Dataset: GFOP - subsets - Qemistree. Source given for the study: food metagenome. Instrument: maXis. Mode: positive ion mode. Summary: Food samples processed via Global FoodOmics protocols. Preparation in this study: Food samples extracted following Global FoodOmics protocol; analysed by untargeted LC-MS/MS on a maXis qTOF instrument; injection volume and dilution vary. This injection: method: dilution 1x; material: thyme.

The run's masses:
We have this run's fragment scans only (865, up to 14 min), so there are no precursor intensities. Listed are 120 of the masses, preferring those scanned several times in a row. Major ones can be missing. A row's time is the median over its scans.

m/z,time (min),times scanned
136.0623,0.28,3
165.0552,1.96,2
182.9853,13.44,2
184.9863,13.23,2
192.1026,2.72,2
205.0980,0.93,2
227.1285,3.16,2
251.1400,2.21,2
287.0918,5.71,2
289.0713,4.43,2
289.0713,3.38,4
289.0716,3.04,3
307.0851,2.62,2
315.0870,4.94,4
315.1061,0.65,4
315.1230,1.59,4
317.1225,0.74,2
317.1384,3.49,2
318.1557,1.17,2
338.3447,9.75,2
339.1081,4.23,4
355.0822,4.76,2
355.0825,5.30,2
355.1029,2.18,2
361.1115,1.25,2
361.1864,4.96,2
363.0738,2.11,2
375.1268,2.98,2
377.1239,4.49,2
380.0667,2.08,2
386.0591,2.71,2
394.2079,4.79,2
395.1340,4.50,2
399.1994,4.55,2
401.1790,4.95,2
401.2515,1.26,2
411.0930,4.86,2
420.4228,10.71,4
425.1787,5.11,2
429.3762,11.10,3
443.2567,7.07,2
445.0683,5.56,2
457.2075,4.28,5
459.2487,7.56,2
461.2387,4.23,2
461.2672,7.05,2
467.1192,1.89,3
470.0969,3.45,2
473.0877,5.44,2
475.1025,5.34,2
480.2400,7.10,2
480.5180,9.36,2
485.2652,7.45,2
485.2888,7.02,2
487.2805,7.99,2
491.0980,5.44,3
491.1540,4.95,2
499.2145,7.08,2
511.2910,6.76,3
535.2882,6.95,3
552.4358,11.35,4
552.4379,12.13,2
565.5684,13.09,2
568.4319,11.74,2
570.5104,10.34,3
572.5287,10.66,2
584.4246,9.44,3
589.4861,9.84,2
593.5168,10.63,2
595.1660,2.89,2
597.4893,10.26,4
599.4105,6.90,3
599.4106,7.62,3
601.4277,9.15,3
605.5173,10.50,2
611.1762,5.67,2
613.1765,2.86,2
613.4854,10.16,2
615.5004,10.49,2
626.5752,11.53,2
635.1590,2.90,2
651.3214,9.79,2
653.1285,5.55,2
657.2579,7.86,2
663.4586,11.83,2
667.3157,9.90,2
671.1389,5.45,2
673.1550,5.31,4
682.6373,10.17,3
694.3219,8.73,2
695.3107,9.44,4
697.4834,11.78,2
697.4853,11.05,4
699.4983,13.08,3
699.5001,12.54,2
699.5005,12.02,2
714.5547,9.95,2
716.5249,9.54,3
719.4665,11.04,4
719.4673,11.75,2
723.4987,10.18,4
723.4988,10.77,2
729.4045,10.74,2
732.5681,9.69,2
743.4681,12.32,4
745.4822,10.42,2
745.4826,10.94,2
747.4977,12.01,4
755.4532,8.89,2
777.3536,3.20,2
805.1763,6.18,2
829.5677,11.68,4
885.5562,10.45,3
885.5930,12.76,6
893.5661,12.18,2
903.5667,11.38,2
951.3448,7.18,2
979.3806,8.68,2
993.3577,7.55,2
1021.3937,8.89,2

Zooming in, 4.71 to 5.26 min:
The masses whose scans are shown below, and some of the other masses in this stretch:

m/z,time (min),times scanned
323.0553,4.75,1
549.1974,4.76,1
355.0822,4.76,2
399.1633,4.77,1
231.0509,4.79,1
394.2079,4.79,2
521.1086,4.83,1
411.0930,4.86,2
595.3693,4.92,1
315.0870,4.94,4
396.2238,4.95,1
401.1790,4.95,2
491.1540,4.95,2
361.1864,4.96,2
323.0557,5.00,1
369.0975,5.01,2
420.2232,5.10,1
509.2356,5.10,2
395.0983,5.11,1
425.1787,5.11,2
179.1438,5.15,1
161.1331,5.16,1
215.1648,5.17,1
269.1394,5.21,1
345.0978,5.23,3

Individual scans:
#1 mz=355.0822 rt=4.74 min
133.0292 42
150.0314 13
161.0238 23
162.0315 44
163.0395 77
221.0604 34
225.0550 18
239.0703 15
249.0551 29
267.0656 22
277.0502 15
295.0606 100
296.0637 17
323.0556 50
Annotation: C19H15O7+; most likely C19H14O7 as [M+H]+. No structure assigned. (p = 0.97).
Assigned peaks: 323.0556 = C18H11O6+ (loss of CH4O); 295.0606 = C17H11O5+ (loss of C2H4O2); 277.0502 = C17H9O4+ (loss of C2H6O3); 267.0656 = C16H11O4+ (loss of C3H4O3); 249.0551 = C16H9O3+; 239.0703 = C15H11O3+; 225.0550 = C14H9O3+; 221.0604 = C15H9O2+; 163.0395 = C9H7O3+; 162.0315 = C9H6O3+•; 161.0238 = C9H5O3+; 150.0314 = C8H6O3+•; 133.0292 = C8H5O2+

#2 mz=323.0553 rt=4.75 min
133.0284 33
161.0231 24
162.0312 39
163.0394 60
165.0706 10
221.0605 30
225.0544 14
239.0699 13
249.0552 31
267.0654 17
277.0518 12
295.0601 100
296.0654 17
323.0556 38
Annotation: C18H11O6+; most likely C18H10O6 as [M+H]+. No structure assigned. (p = 0.78).
Assigned peaks: 323.0556 = C18H11O6+ (precursor); 295.0601 = C17H11O5+ (loss of CO); 277.0518 = C17H9O4+ (loss of CH2O2); 267.0654 = C16H11O4+ (loss of C2O2); 249.0552 = C16H9O3+ (loss of C2H2O3); 239.0699 = C15H11O3+ (loss of C3O3); 225.0544 = C14H9O3+ (loss of C4H2O3); 221.0605 = C15H9O2+; 162.0312 = C9H6O3+•; 161.0231 = C9H5O3+; 133.0284 = C8H5O2+

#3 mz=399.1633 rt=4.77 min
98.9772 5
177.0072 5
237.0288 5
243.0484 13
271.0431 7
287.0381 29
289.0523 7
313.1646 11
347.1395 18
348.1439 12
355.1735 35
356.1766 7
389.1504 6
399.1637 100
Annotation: C17H28NaO9+; most likely C17H28O9 as [M+Na]+. No structure assigned. (p = 0.94).
Assigned peaks: 399.1637 = C17H28NaO9+ (precursor); 355.1735 = C16H28NaO7+ (loss of CO2); 348.1439 = C15H24O9+•; 313.1646 = C14H26NaO6+ (loss of C3H2O3); 287.0381 = C9H12NaO9+; 271.0431 = C9H12NaO8+; 243.0484 = C8H12NaO7+

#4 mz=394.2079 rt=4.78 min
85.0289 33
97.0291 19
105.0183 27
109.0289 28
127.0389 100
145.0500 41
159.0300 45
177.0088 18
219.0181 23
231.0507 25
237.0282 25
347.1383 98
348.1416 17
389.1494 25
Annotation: Comes out with scan 3, and together they fit one molecule, C17H28O9, as [M+Na]+ there and [M+NH4]+ here. That would make the ion C17H32NO9+.
Assigned peaks: 159.0300 = C6H7O5+; 145.0500 = C6H9O4+; 127.0389 = C6H7O3+; 109.0289 = C6H5O2+; 105.0183 = C3H5O4+; 97.0291 = C5H5O2+; 85.0289 = C4H5O2+

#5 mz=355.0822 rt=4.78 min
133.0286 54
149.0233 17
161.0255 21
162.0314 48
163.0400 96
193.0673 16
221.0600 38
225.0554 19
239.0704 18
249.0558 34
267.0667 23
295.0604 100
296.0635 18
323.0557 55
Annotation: C19H15O7+; most likely C19H14O7 as [M+H]+. No structure assigned. (p = 0.97).
Assigned peaks: 323.0557 = C18H11O6+ (loss of CH4O); 295.0604 = C17H11O5+ (loss of C2H4O2); 267.0667 = C16H11O4+ (loss of C3H4O3); 249.0558 = C16H9O3+; 239.0704 = C15H11O3+; 225.0554 = C14H9O3+; 221.0600 = C15H9O2+; 163.0400 = C9H7O3+; 162.0314 = C9H6O3+•; 149.0233 = C8H5O3+; 133.0286 = C8H5O2+

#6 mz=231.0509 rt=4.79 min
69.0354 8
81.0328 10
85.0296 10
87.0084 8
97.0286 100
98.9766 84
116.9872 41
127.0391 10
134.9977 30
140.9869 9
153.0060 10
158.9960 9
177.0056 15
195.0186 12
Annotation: Tentative composition C9H11O7+. This spectrum alone may not be enough to confirm it. Much of the strong signal is not assigned to this ion.

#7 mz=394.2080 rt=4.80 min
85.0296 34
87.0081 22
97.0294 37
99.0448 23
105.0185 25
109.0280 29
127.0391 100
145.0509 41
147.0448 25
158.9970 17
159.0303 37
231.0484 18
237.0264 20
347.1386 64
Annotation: Appears at about the same time as scan 3, and the two masses fit one molecule, C17H28O9, as [M+Na]+ there and [M+NH4]+ here. So this ion is probably C17H32NO9+.
Assigned peaks: 237.0264 = C7H9O9+; 159.0303 = C6H7O5+; 147.0448 = C9H7O2+; 145.0509 = C6H9O4+; 127.0391 = C6H7O3+; 109.0280 = C6H5O2+; 105.0185 = C3H5O4+; 99.0448 = C5H7O2+; 97.0294 = C5H5O2+; 87.0081 = C3H3O3+; 85.0296 = C4H5O2+

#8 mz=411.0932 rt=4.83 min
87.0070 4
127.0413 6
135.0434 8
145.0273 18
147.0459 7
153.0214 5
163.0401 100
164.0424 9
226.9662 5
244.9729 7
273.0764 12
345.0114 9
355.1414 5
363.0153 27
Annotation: C18H19O11+; most likely C18H20O12 as [M+H-H2O]+. No structure assigned. A better scan would help confirm this. (p = 0.90).
Assigned peaks: 273.0764 = C15H13O5+; 163.0401 = C9H7O3+
Structure candidates for C18H20O12 [M+H-H2O]+, most likely first: O=C(O)CC(=O)OCC1OC(OC(=O)C=Cc2ccc(O)c(O)c2)C(O)C(O)C1O (in silico): 0.15; O=C(O)CC(=O)OCC1OC(O)C(O)C(OC(=O)C=Cc2ccc(O)c(O)c2)C1O (in silico): 0.03; none of these: 0.82

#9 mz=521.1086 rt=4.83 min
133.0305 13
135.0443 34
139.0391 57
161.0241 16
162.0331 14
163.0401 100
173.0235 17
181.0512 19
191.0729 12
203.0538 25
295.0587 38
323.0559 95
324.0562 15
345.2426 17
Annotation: C27H21O11+; most likely C27H20O11 as [M+H]+. No structure assigned. (p = 0.94).
Assigned peaks: 323.0559 = C18H11O6+; 181.0512 = C9H9O4+; 163.0401 = C9H7O3+; 161.0241 = C9H5O3+; 139.0391 = C7H7O3+; 135.0443 = C8H7O2+

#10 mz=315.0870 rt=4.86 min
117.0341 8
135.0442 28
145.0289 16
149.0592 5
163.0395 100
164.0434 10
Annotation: C17H15O6+; most likely C17H14O6 as [M+H]+. No structure assigned. (p = 0.82).
Assigned peaks: 163.0395 = C9H7O3+; 145.0289 = C9H5O2+; 135.0442 = C8H7O2+; 117.0341 = C8H5O+
Structure candidates for C17H14O6 [M+H]+, most likely first: 3,4-Dihydroxycinnamoyl-(Z)-2-(3,4-dihydroxyphenyl)ethenol, O=C(C=Cc1ccc(O)c(O)c1)OC=Cc1ccc(O)c(O)c1: 0.27; O=C(C=Cc1ccc(O)c(O)c1)Cc1ccc(O)cc1C(=O)O: 0.06; O=C(C=Cc1ccc(O)c(O)c1)OC=Cc1cc(O)cc(O)c1: 0.04; none of these: 0.63

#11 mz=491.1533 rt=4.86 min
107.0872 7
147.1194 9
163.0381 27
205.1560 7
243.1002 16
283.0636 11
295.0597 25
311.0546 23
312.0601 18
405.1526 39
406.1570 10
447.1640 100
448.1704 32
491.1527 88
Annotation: Tentative composition C22H28NaO11+. (p = 0.78).
Assigned peaks: 491.1527 = C22H28NaO11+ (precursor); 447.1640 = C21H28NaO9+ (loss of CO2); 405.1526 = C19H26NaO8+ (loss of C3H2O3); 312.0601 = C15H13NaO6+•; 311.0546 = C15H12NaO6+; 295.0597 = C15H12NaO5+; 283.0636 = C7H16NaO10+; 243.1002 = C13H16NaO3+; 205.1560 = C12H22NaO+; 163.0381 = C7H8NaO3+

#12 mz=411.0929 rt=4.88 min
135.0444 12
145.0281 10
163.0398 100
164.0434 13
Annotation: The ion is C18H19O11+. (p = 0.99).
Assigned peaks: 163.0398 = C9H7O3+; 145.0281 = C9H5O2+; 135.0444 = C8H7O2+

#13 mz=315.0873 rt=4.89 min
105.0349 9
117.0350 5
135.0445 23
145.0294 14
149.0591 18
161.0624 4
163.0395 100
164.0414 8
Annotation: C17H15O6+; most likely C17H14O6 as [M+H]+. No structure assigned. (p = 0.82).
Assigned peaks: 163.0395 = C9H7O3+; 145.0294 = C9H5O2+; 135.0445 = C8H7O2+; 117.0350 = C8H5O+; 105.0349 = C7H5O+
Structure candidates for C17H14O6 [M+H]+, most likely first: 3,4-Dihydroxycinnamoyl-(Z)-2-(3,4-dihydroxyphenyl)ethenol, O=C(C=Cc1ccc(O)c(O)c1)OC=Cc1ccc(O)c(O)c1: 0.27; O=C(C=Cc1ccc(O)c(O)c1)Cc1ccc(O)cc1C(=O)O: 0.06; O=C(C=Cc1ccc(O)c(O)c1)OC=Cc1cc(O)cc(O)c1: 0.04; none of these: 0.63

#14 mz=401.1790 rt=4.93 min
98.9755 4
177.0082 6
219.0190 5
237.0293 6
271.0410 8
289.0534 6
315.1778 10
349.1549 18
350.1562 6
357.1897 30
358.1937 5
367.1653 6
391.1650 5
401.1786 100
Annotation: C17H30NaO9+; most likely C17H30O9 as [M+Na]+. No structure assigned.

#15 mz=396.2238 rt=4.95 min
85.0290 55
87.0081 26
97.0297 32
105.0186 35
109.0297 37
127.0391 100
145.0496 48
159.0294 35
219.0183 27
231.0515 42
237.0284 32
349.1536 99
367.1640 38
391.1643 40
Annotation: Comes out with scan 14, and the two masses fit one molecule, C17H30O9, as [M+Na]+ there and [M+NH4]+ here. That would make the ion C17H34NO9+.

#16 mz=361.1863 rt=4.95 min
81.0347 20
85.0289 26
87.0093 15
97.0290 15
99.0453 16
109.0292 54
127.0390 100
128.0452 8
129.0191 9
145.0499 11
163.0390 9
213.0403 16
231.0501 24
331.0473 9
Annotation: The ion is C17H29O8+. (p = 0.99).
Assigned peaks: 231.0501 = C9H11O7+; 163.0390 = C9H7O3+; 145.0499 = C6H9O4+; 129.0191 = C5H5O4+; 127.0390 = C6H7O3+; 109.0292 = C6H5O2+; 99.0453 = C5H7O2+; 97.0290 = C5H5O2+; 85.0289 = C4H5O2+; 81.0347 = C5H5O+

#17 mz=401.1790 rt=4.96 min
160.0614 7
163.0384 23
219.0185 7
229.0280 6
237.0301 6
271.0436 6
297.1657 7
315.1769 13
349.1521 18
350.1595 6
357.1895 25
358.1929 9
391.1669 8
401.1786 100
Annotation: Tentative composition C17H30NaO9+.

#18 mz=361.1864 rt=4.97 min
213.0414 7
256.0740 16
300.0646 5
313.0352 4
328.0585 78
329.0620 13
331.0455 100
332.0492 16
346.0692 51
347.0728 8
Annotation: The ion is C17H29O8+. A better scan would help confirm this. Much of the strong signal is not assigned to this ion.

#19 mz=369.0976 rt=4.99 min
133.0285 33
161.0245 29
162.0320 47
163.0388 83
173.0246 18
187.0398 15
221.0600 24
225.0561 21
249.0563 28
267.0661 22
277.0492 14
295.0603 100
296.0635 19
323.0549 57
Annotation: C20H17O7+; most likely C20H16O7 as [M+H]+. No structure assigned. (p = 0.89).
Assigned peaks: 323.0549 = C18H11O6+ (loss of C2H6O); 295.0603 = C17H11O5+ (loss of C3H6O2); 277.0492 = C17H9O4+ (loss of C3H8O3); 267.0661 = C16H11O4+; 249.0563 = C16H9O3+; 225.0561 = C14H9O3+; 221.0600 = C15H9O2+; 187.0398 = C11H7O3+; 163.0388 = C9H7O3+; 162.0320 = C9H6O3+•; 161.0245 = C9H5O3+; 133.0285 = C8H5O2+

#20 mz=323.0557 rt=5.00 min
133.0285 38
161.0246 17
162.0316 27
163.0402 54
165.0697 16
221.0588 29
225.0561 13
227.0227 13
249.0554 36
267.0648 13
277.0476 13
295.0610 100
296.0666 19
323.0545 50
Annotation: C18H11O6+; most likely C18H10O6 as [M+H]+. No structure assigned. (p = 0.77).
Assigned peaks: 323.0545 = C18H11O6+ (precursor); 295.0610 = C17H11O5+ (loss of CO); 267.0648 = C16H11O4+ (loss of C2O2); 249.0554 = C16H9O3+ (loss of C2H2O3); 225.0561 = C14H9O3+ (loss of C4H2O3); 162.0316 = C9H6O3+•; 161.0246 = C9H5O3+; 133.0285 = C8H5O2+

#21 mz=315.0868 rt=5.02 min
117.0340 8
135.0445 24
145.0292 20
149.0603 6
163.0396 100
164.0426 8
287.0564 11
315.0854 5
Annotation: C17H15O6+; most likely C17H14O6 as [M+H]+. No structure assigned. (p = 0.82).
Assigned peaks: 315.0854 = C17H15O6+ (precursor); 287.0564 = C15H11O6+ (loss of C2H4); 163.0396 = C9H7O3+; 149.0603 = C9H9O2+; 145.0292 = C9H5O2+; 135.0445 = C8H7O2+; 117.0340 = C8H5O+
Structure candidates for C17H14O6 [M+H]+, most likely first: 3,4-Dihydroxycinnamoyl-(Z)-2-(3,4-dihydroxyphenyl)ethenol, O=C(C=Cc1ccc(O)c(O)c1)OC=Cc1ccc(O)c(O)c1: 0.27; O=C(C=Cc1ccc(O)c(O)c1)Cc1ccc(O)cc1C(=O)O: 0.06; O=C(C=Cc1ccc(O)c(O)c1)OC=Cc1cc(O)cc(O)c1: 0.04; none of these: 0.63

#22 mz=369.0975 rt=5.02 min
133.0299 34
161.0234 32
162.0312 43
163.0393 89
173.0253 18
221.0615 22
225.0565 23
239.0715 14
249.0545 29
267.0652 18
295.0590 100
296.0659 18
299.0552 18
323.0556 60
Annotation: C20H17O7+; most likely C20H16O7 as [M+H]+. No structure assigned. (p = 0.89).
Assigned peaks: 323.0556 = C18H11O6+ (loss of C2H6O); 299.0552 = C16H11O6+ (loss of C4H6O); 267.0652 = C16H11O4+; 249.0545 = C16H9O3+; 239.0715 = C15H11O3+; 225.0565 = C14H9O3+; 221.0615 = C15H9O2+; 163.0393 = C9H7O3+; 162.0312 = C9H6O3+•; 161.0234 = C9H5O3+; 133.0299 = C8H5O2+

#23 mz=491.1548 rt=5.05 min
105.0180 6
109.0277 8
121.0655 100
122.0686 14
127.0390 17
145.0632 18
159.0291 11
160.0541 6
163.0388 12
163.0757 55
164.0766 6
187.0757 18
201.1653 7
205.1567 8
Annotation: Tentative composition C24H27O11+. (p = 0.83).
Assigned peaks: 201.1653 = C15H21+; 187.0757 = C12H11O2+; 163.0757 = C10H11O2+; 163.0388 = C9H7O3+; 159.0291 = C6H7O5+; 127.0390 = C6H7O3+; 121.0655 = C8H9O+; 105.0180 = C3H5O4+

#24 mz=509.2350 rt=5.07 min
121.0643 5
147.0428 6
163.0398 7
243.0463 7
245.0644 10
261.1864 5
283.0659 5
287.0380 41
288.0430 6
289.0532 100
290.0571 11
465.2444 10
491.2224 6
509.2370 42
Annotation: C24H38NaO10+; most likely C24H38O10 as [M+Na]+. No structure assigned. (p = 0.94).
Assigned peaks: 509.2370 = C24H38NaO10+ (precursor); 289.0532 = C9H14NaO9+; 287.0380 = C9H12NaO9+; 261.1864 = C17H25O2+; 245.0644 = C8H14NaO7+; 163.0398 = C9H7O3+; 147.0428 = C7H8NaO2+; 121.0643 = C8H9O+

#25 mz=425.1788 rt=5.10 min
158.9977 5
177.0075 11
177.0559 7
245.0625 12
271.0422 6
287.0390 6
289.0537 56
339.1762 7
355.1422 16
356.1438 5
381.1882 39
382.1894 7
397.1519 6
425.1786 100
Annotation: C19H30NaO9+; most likely C19H30O9 as [M+Na]+. No structure assigned. (p = 0.97).
Assigned peaks: 425.1786 = C19H30NaO9+ (precursor); 381.1882 = C18H30NaO7+ (loss of CO2); 355.1422 = C17H23O8+; 289.0537 = C9H14NaO9+; 287.0390 = C9H12NaO9+; 271.0422 = C9H12NaO8+; 177.0559 = C10H9O3+

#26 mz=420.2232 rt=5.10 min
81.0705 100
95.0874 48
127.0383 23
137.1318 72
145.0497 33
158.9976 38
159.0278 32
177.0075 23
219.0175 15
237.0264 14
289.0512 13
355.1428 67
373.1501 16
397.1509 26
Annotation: Appears at about the same time as scan 25, and together they fit one molecule, C19H30O9, as [M+Na]+ there and [M+NH4]+ here. So this ion is probably C19H34NO9+.

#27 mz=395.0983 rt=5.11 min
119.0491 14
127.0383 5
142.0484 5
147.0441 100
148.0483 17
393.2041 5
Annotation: Tentative composition C18H19O10+. (p = 0.85).
Assigned peaks: 147.0441 = C9H7O2+; 119.0491 = C8H7O+

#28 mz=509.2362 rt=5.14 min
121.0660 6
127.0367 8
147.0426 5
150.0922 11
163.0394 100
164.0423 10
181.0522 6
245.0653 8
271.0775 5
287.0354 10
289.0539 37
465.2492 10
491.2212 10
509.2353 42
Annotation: C24H38NaO10+; most likely C24H38O10 as [M+Na]+. No structure assigned. A better scan would help confirm this. (p = 0.92).
Assigned peaks: 509.2353 = C24H38NaO10+ (precursor); 465.2492 = C23H38NaO8+ (loss of CO2); 289.0539 = C9H14NaO9+; 271.0775 = C19H11O2+; 163.0394 = C9H7O3+; 147.0426 = C7H8NaO2+; 127.0367 = C4H8NaO3+; 121.0660 = C8H9O+

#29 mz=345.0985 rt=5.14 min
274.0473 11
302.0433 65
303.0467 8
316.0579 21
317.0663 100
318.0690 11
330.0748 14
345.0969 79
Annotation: C18H17O7+; most likely C18H16O7 as [M+H]+. No structure assigned. (p = 0.83).
Assigned peaks: 345.0969 = C18H17O7+ (precursor); 330.0748 = C17H14O7+•; 317.0663 = C16H13O7+ (loss of C2H4); 316.0579 = C16H12O7+•; 302.0433 = C15H10O7+•; 274.0473 = C14H10O6+•
Structure candidates for C18H16O7 [M+H]+, most likely first: CCOc1cc(-c2oc3cc(OC)cc(O)c3c(=O)c2O)ccc1O: 0.18; CCOc1c(O)cc(-c2cc(=O)c3c(O)cc(OC)cc3o2)cc1O: 0.15; 6-ethoxy-3,5,7-trihydroxy-2-(3-methoxyphenyl)chromen-4-one, CCOc1c(O)cc2oc(-c3cccc(OC)c3)c(O)c(=O)c2c1O: 0.09; none of these: 0.58

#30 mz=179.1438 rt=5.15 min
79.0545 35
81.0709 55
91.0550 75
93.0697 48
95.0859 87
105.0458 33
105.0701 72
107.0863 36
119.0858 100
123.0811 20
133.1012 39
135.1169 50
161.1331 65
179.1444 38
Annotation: C12H19O+; most likely C12H18O as [M+H]+. No structure assigned. (p = 0.93).
Assigned peaks: 179.1444 = C12H19O+ (precursor); 161.1331 = C12H17+ (loss of H2O); 135.1169 = C10H15+ (loss of C2H4O); 133.1012 = C10H13+ (loss of C2H6O); 123.0811 = C8H11O+ (loss of C4H8); 119.0858 = C9H11+ (loss of C3H8O); 107.0863 = C8H11+ (loss of C4H8O); 105.0701 = C8H9+ (loss of C4H10O); 95.0859 = C7H11+ (loss of C5H8O); 93.0697 = C7H9+ (loss of C5H10O); 91.0550 = C7H7+ (loss of C5H12O); 81.0709 = C6H9+ (loss of C6H10O); 79.0545 = C6H7+

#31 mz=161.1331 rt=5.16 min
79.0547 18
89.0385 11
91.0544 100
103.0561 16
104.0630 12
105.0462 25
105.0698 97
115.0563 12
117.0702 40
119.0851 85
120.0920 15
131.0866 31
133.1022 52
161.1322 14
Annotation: Comes out with scan 30, and the two masses fit one molecule, C12H18O, as [M+H]+ there and [M+H-H2O]+ here. So this ion is probably C12H17+.
Assigned peaks: 161.1322 = C12H17+ (precursor); 133.1022 = C10H13+ (loss of C2H4); 131.0866 = C10H11+ (loss of C2H6); 119.0851 = C9H11+ (loss of C3H6); 117.0702 = C9H9+ (loss of C3H8); 105.0698 = C8H9+ (loss of C4H8); 104.0630 = C8H8+•; 91.0544 = C7H7+ (loss of C5H10); 89.0385 = C7H5+ (loss of C5H12); 79.0547 = C6H7+ (loss of C6H10)

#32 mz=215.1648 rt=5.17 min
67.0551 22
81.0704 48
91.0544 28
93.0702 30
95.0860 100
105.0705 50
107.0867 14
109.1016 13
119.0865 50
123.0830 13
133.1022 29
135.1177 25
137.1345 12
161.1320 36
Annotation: C12H23O3+; most likely C12H22O3 as [M+H]+. No structure assigned. (p = 0.94).
Assigned peaks: 135.1177 = C10H15+; 133.1022 = C10H13+; 119.0865 = C9H11+; 109.1016 = C8H13+; 107.0867 = C8H11+; 105.0705 = C8H9+; 95.0860 = C7H11+; 93.0702 = C7H9+; 91.0544 = C7H7+; 81.0704 = C6H9+; 67.0551 = C5H7+

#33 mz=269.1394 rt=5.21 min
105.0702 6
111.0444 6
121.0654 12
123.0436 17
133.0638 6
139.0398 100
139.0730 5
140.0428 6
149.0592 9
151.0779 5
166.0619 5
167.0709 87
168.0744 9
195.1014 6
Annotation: Tentative composition C14H21O5+. (p = 0.62).
Assigned peaks: 195.1014 = C11H15O3+ (loss of C3H6O2); 167.0709 = C9H11O3+; 139.0398 = C7H7O3+; 123.0436 = C7H7O2+; 121.0654 = C8H9O+; 111.0444 = C6H7O2+; 105.0702 = C8H9+

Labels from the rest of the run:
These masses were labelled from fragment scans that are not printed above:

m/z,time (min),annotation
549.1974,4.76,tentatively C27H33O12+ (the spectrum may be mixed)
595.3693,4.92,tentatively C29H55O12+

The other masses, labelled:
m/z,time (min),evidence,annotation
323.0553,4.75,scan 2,probably C18H10O6 [M+H]+
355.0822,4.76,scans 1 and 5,probably C19H14O7 [M+H]+
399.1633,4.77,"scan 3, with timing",probably [M+Na]+ of the molecule that gives 394.2079 (C17H28O9)
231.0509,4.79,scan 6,tentatively C9H11O7+ (the spectrum may be mixed)
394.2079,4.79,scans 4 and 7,probably C17H28O9 [M+NH4]+
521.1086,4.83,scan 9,probably C27H20O11 [M+H]+
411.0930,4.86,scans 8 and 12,probably C18H20O12 [M+H-H2O]+
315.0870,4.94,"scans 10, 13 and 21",probably C17H14O6 [M+H]+
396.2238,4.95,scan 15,probably C17H30O9 [M+NH4]+
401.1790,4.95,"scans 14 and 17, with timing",probably [M+Na]+ of the molecule that gives 396.2238 (C17H30O9)
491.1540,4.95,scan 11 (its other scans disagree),tentatively C22H28NaO11+
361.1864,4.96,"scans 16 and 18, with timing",probably [M+H-H2O]+ of the molecule that gives 396.2238 (C17H30O9)
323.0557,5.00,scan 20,probably C18H10O6 [M+H]+
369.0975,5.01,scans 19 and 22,probably C20H16O7 [M+H]+
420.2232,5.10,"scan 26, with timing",probably [M+NH4]+ of the molecule that gives 425.1787 (C19H30O9)
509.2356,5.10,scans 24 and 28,probably C24H38O10 [M+Na]+
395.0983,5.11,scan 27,tentatively C18H19O10+
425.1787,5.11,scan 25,probably C19H30O9 [M+Na]+
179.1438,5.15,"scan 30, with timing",probably [M+H-2H2O]+ of the molecule that gives 215.1648 (C12H22O3)
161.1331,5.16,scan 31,C12H17+
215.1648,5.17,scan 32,probably C12H22O3 [M+H]+
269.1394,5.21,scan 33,tentatively C14H21O5+
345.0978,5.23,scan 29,probably C18H16O7 [M+H]+

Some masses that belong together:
- At 4.79 min, 2 masses probably come from one molecule, C17H28O9: 394.2079 [M+NH4]+ and 399.1633 [M+Na]+.
- At 4.95 min, 3 masses probably come from one molecule, C17H30O9: 396.2238 [M+NH4]+, 401.1790 [M+Na]+ and 361.1864 [M+H-H2O]+.
- At 5.11 min, 2 masses probably come from one molecule, C19H30O9: 425.1787 [M+Na]+ and 420.2232 [M+NH4]+.
- At 5.17 min, 2 masses probably come from one molecule, C12H22O3: 215.1648 [M+H]+ and 179.1438 [M+H-2H2O]+.